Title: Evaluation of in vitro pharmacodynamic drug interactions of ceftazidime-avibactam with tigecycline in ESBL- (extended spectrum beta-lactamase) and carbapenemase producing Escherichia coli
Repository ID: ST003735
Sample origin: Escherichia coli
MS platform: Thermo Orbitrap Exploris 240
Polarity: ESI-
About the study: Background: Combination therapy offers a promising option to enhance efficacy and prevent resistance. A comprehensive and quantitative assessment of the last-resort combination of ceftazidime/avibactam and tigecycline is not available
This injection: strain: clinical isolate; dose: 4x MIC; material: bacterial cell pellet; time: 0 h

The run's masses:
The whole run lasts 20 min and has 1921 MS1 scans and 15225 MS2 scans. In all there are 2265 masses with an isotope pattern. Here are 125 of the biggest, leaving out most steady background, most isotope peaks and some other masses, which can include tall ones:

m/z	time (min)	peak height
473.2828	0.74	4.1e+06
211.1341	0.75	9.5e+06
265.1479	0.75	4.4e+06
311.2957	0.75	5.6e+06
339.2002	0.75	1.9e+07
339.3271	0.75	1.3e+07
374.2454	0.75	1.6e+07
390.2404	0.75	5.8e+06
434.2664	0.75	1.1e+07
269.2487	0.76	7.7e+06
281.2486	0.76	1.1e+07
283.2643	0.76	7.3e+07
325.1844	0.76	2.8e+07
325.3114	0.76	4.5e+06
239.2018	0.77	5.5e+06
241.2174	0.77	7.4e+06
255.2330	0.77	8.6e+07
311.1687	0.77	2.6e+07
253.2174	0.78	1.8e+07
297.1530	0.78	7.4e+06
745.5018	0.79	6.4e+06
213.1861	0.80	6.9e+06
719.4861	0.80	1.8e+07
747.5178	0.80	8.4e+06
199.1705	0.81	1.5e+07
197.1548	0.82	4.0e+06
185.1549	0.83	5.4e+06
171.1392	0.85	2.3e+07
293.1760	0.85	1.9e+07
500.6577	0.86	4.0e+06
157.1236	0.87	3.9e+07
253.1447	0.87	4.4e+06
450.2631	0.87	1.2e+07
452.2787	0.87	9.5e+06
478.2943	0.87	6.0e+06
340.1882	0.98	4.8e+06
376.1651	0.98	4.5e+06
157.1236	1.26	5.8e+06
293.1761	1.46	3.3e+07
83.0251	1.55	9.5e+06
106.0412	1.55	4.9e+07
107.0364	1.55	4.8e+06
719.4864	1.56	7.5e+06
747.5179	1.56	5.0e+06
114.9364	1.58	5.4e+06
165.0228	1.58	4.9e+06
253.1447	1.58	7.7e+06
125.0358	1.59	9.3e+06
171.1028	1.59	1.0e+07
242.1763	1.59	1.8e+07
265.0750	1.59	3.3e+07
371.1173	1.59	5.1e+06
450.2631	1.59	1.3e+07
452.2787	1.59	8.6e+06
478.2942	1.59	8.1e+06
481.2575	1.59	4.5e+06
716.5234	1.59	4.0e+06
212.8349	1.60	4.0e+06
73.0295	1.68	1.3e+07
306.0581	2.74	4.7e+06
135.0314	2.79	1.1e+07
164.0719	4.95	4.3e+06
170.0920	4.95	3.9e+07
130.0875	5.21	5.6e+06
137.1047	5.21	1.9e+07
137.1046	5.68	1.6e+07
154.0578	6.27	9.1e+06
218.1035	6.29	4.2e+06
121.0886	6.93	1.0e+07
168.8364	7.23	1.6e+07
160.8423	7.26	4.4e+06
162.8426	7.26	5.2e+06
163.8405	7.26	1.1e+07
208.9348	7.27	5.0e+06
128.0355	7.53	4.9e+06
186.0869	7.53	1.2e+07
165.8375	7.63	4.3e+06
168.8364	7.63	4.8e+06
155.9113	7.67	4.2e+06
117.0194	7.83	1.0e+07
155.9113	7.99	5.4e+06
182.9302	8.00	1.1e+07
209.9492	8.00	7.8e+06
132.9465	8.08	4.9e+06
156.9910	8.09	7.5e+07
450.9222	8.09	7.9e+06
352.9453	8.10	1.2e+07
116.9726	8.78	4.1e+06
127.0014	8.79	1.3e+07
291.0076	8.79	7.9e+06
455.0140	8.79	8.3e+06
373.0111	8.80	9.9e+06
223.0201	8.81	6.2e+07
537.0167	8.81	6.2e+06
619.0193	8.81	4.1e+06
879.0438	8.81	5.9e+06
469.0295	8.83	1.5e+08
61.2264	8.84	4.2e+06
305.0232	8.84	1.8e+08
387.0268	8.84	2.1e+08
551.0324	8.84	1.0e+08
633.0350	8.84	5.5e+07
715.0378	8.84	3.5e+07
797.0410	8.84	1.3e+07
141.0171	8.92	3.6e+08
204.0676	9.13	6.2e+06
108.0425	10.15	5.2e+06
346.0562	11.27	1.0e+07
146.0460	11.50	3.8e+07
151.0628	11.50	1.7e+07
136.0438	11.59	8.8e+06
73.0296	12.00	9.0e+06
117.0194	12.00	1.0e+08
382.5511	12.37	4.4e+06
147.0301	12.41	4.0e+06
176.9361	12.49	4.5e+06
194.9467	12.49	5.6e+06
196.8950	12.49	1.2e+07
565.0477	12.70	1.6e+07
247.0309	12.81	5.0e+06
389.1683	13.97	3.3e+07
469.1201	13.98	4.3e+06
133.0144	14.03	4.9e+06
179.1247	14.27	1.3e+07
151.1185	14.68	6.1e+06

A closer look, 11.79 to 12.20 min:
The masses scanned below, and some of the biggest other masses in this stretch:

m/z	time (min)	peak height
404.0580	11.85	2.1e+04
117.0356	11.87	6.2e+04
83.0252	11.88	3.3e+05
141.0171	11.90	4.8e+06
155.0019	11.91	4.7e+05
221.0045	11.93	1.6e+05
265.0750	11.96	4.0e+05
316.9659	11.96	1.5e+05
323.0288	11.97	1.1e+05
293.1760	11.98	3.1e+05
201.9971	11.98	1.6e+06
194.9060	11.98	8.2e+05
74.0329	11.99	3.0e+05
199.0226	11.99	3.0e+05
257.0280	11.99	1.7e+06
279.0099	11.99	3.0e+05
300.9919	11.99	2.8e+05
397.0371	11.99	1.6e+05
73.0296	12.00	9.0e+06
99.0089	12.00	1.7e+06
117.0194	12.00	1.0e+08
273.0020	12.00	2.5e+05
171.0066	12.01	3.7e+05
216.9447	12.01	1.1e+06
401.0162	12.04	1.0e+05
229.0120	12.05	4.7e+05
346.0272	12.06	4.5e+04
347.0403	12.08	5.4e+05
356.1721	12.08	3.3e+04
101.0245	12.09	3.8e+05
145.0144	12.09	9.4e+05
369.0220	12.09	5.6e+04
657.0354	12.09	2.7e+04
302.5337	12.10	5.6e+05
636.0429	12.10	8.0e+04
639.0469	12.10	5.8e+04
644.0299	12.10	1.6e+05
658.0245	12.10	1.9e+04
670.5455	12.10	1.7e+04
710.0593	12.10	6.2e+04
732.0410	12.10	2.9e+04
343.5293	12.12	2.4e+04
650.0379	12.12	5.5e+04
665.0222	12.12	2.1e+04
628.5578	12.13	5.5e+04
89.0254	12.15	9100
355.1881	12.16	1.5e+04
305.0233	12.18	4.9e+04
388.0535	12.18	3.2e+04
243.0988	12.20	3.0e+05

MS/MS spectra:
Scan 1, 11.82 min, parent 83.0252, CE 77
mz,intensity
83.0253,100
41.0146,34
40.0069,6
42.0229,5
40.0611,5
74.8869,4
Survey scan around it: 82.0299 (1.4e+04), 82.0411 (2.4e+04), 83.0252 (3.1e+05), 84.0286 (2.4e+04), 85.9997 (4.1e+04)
Composition C3H3N2O-; not identified further. Confidence 1.00.
Structure candidates for C3H4N2O [M-H]-, most likely first:
- 1,3-Dihydroimidazol-2-one, O=c1[nH]cc[nH]1 0.19
- something else 0.81

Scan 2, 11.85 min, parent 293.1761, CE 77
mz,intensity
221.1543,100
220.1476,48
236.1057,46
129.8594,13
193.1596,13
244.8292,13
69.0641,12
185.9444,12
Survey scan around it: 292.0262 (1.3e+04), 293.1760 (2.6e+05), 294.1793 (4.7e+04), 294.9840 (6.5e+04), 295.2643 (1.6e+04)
Ion C17H25O4-, likely [M-H]- of C17H26O4; structure open. Confidence 0.96.
Structure candidates for C17H26O4 [M-H]-, most likely first:
- CC(C)(C)C1=CC(O)(CCC(=O)O)C=C(C(C)(C)C)C1=O 0.05
- CCOC(=O)C1=CC(O)(C(C)(C)C)C(=O)C(C(C)(C)C)=C1 0.04
- CCOC(=O)c1cc(O)c(C(C)(C)C)c(C(C)(C)C)c1O (in silico) 0.04
- something else 0.87
Peak assignments:
- 193.1596 C13H21O- (C4H4O3 lost)
- 220.1476 C14H20O2-•
- 221.1543 C14H21O2- (C3H4O2 lost)
- 236.1057 C13H16O4-•

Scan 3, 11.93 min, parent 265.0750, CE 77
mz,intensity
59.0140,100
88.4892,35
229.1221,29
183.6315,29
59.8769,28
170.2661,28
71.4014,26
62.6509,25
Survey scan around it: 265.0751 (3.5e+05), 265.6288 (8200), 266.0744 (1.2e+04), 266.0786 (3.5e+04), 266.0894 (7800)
Composition C10H17O6S-; not identified further. This scan alone may not settle the call. Much of the strong signal is not assigned to this ion.

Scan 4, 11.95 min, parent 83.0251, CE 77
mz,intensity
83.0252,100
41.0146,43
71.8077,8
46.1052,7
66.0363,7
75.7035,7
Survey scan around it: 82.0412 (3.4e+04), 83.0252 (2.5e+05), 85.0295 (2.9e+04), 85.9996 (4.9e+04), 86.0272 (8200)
Ion C3H3N2O-, likely [M-H]- of C3H4N2O; structure open. This scan alone may not settle the call. Confidence 0.92.
Structure candidates for C3H4N2O [M-H]-, most likely first:
- N-cyanoacetamide, CC(=O)NC#N 0.38
- something else 0.62

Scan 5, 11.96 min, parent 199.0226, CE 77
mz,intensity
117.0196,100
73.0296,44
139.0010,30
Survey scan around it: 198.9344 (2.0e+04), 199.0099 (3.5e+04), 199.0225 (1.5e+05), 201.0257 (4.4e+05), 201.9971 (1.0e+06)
Tentative composition C6H8NaO6-. Another ion of the same compound would help confirm this. Confidence 0.76.
Peak assignments:
- 73.0296 C3H5O2- (C3H3NaO4 lost)
- 117.0196 C4H5O4- (C2H3NaO2 lost)
- 139.0010 C4H4NaO4- (C2H4O2 lost)

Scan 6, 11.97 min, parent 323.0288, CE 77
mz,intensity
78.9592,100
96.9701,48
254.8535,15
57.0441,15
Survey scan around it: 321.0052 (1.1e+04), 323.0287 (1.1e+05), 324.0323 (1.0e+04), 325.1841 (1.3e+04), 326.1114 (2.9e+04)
[M-H]- of C9H13N2O9P; probably Uridine monophosphate, O=c1nc(O)ccn1C1OC(COP(=O)(O)O)C(O)C1O or a near isomer. Confidence 0.78.
Structure candidates for C9H13N2O9P [M-H]-, most likely first:
- Uridine monophosphate, O=c1nc(O)ccn1C1OC(COP(=O)(O)O)C(O)C1O 0.36
- pseudouridine 5'-phosphate, O=c1[nH]cc(C2OC(COP(=O)(O)O)C(O)C2O)c(=O)[nH]1 0.07
- something else 0.57
Peak assignments:
- 78.9592 O3P-
- 96.9701 H2O4P-

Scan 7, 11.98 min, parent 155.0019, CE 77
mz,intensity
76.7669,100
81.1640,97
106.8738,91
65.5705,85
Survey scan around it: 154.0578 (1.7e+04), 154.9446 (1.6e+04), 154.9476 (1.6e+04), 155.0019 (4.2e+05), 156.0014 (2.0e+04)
Tentative composition C3H7O5S-. This scan alone may not settle the call. Much of the strong signal is not assigned to this ion.

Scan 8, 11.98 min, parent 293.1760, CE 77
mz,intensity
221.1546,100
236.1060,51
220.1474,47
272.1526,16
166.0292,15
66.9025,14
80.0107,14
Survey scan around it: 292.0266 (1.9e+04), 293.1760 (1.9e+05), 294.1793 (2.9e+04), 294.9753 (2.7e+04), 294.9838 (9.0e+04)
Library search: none. Candidate ion formulas, none certain: C17H25O4- 0.85.

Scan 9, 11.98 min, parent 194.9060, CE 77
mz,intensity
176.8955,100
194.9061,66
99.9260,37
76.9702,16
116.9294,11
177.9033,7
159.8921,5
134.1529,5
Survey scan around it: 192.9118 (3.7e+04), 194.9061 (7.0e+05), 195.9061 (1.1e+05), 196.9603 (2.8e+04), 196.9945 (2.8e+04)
Likely inorganic or metal-containing ion. Confidence 0.80.

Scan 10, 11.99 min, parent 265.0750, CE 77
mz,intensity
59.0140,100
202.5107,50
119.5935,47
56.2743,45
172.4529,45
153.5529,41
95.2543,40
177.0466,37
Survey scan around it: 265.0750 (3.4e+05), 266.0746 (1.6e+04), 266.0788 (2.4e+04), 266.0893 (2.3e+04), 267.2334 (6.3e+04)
Composition C10H17O6S-; not identified further. This scan alone may not settle the call. Much of the strong signal is not assigned to this ion.

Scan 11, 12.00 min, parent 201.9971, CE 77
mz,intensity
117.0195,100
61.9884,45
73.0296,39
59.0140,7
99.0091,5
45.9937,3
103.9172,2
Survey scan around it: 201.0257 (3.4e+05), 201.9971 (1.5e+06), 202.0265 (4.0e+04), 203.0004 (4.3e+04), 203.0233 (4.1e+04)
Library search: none. Formula: undetermined.

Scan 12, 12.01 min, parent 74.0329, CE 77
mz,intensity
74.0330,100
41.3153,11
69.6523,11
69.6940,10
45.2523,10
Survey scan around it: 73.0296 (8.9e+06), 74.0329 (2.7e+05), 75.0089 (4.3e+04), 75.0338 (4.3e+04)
Composition C3H5O2-; not identified further. What was isolated is the M+1 isotope of that ion.

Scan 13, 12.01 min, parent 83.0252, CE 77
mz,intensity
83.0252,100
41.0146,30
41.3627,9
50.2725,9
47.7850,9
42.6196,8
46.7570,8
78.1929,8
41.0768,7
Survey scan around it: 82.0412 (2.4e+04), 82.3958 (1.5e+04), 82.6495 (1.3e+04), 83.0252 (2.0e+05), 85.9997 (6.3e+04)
Composition C3H3N2O-; not identified further. This scan alone may not settle the call.

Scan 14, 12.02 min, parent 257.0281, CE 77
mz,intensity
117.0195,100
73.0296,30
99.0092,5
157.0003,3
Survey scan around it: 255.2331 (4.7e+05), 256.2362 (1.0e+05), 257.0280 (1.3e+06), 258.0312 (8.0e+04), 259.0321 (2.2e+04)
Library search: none. Formula: undetermined.

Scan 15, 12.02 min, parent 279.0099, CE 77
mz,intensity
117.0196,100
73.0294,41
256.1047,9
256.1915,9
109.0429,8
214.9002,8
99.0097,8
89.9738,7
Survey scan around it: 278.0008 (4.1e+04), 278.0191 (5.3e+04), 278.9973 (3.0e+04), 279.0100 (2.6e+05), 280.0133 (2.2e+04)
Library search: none. Candidate ion formulas, none certain: C9H12O6PS- 0.22.

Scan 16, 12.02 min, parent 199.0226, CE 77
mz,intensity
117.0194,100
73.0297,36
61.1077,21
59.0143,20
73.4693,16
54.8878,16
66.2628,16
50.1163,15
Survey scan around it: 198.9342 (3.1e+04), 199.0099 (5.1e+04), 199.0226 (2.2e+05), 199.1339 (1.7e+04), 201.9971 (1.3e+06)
Tentative composition C6H8NaO6-. Another ion of the same compound would help confirm this. Confidence 0.74.
Peak assignments:
- 59.0143 C2H3O2- (C4H5NaO4 lost)
- 73.0297 C3H5O2- (C3H3NaO4 lost)
- 117.0194 C4H5O4- (C2H3NaO2 lost)

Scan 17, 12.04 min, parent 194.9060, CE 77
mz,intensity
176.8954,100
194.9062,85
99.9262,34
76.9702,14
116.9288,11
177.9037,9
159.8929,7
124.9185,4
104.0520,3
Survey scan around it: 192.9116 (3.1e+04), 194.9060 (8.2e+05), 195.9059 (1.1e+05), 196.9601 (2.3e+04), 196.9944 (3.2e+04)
Likely inorganic or metal-containing ion. Confidence 0.80.

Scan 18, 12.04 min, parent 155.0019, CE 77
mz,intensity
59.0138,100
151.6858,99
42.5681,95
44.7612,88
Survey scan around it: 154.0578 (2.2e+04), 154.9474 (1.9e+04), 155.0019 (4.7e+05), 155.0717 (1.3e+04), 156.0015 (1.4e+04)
Tentative composition C3H7O5S-. This scan alone may not settle the call. Much of the strong signal is not assigned to this ion.

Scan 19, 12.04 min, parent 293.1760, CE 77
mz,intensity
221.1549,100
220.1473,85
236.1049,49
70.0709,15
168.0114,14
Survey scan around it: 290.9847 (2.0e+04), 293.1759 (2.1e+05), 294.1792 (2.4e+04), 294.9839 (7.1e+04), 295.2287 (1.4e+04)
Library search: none. Candidate ion formulas, none certain: C17H25O4- 0.89.

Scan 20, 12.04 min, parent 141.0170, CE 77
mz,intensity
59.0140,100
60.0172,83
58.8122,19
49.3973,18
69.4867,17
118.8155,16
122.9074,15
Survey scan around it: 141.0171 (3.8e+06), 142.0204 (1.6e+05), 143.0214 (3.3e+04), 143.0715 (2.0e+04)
Tentative composition C4H6NaO4-. Another ion of the same compound would help confirm this. Much of the strong signal is not assigned to this ion.

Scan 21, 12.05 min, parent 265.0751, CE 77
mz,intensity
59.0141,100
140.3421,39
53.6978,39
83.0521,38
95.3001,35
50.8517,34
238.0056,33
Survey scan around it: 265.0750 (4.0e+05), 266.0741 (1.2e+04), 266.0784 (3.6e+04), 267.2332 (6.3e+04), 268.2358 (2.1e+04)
Tentative composition C10H17O6S-. This scan alone may not settle the call. Much of the strong signal is not assigned to this ion.

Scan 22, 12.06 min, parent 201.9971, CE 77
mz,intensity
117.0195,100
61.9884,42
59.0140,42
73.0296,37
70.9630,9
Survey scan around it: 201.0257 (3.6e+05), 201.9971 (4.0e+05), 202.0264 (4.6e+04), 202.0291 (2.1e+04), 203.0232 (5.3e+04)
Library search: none. Formula: undetermined.

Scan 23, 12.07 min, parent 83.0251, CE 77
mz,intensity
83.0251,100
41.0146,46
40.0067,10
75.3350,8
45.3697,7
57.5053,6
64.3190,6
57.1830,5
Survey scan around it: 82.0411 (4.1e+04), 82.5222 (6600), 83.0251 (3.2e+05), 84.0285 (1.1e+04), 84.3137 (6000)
Ion C3H3N2O-, likely [M-H]- of C3H4N2O; structure open. Confidence 0.98.
Structure candidates for C3H4N2O [M-H]-, most likely first:
- N-cyanoacetamide, CC(=O)NC#N 0.45
- something else 0.55

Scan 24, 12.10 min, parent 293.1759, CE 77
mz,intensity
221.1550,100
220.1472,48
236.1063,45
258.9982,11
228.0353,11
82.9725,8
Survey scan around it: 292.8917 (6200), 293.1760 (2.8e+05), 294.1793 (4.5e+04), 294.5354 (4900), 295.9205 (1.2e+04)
Formula only (level 4): ion C17H25O4-; adduct uncertain.
Peak assignments:
- 220.1472 C14H20O2-•
- 221.1550 C14H21O2- (C3H4O2 lost)
- 236.1063 C13H16O4-•

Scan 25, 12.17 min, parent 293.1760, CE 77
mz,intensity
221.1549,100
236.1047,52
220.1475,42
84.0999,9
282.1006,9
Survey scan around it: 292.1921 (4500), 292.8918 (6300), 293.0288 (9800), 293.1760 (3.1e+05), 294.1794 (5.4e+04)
Composition C17H25O4-; not identified further. Confidence 1.00. Class: Prenol lipids.
Peak assignments:
- 220.1475 C14H20O2-•
- 221.1549 C14H21O2- (C3H4O2 lost)
- 236.1047 C13H16O4-•

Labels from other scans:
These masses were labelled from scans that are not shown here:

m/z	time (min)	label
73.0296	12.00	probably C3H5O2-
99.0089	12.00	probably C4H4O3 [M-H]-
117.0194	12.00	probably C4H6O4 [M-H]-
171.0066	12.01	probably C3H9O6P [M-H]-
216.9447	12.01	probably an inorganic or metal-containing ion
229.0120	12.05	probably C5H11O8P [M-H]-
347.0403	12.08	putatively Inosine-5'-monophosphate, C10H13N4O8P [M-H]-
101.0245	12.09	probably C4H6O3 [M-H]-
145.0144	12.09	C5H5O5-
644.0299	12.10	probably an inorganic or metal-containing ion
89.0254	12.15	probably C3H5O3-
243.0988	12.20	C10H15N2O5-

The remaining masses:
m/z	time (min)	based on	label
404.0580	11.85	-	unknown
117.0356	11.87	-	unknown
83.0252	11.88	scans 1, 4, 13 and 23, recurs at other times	probably C3H4N2O [M-H]- (perhaps background, or a peak's tail)
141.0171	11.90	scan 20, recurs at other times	tentatively C4H6NaO4- (the spectrum may be mixed) (perhaps background, or a peak's tail)
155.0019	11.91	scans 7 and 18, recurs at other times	tentatively C3H7O5S- (the spectrum may be mixed) (perhaps background, or a peak's tail)
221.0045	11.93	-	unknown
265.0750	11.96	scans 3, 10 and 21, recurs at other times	probably C10H17O6S- (the spectrum may be mixed) (perhaps background, or a peak's tail)
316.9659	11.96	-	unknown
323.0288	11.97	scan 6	likely Uridine monophosphate or an isomer, C9H13N2O9P [M-H]-
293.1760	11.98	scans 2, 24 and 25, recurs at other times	probably C17H26O4 [M-H]- (perhaps background, or a peak's tail)
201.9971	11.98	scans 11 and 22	unknown
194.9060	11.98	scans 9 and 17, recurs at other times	probably an inorganic or metal-containing ion (perhaps background, or a peak's tail)
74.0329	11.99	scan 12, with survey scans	probably an isotope peak of 73.0296
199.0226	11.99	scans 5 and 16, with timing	probably [M-H+CH3COONa]- of the molecule that gives 117.0194 (C4H6O4)
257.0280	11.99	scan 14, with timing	probably [2M+Na-2H]- of the molecule that gives 117.0194 (C4H6O4)
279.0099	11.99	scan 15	unknown
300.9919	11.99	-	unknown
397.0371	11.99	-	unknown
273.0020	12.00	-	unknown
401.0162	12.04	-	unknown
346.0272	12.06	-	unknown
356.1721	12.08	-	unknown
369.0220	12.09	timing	probably [M+Na-2H]- of the molecule that gives 347.0403 (putatively Inosine-5'-monophosphate)
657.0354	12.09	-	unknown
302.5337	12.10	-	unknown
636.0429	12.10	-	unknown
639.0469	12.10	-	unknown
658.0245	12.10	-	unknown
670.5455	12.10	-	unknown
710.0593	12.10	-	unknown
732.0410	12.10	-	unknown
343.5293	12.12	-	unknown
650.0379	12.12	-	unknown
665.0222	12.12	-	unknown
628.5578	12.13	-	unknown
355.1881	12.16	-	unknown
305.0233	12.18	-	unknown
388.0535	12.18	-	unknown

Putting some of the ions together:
- At 12.00 min, 3 masses probably come from one molecule, C4H6O4: 117.0194 [M-H]-, 199.0226 [M-H+CH3COONa]- and 257.0280 [2M+Na-2H]-.
- At 12.08 min, 2 masses probably come from one molecule, putatively Inosine-5'-monophosphate (C10H13N4O8P): 347.0403 [M-H]- and 369.0220 [M+Na-2H]-.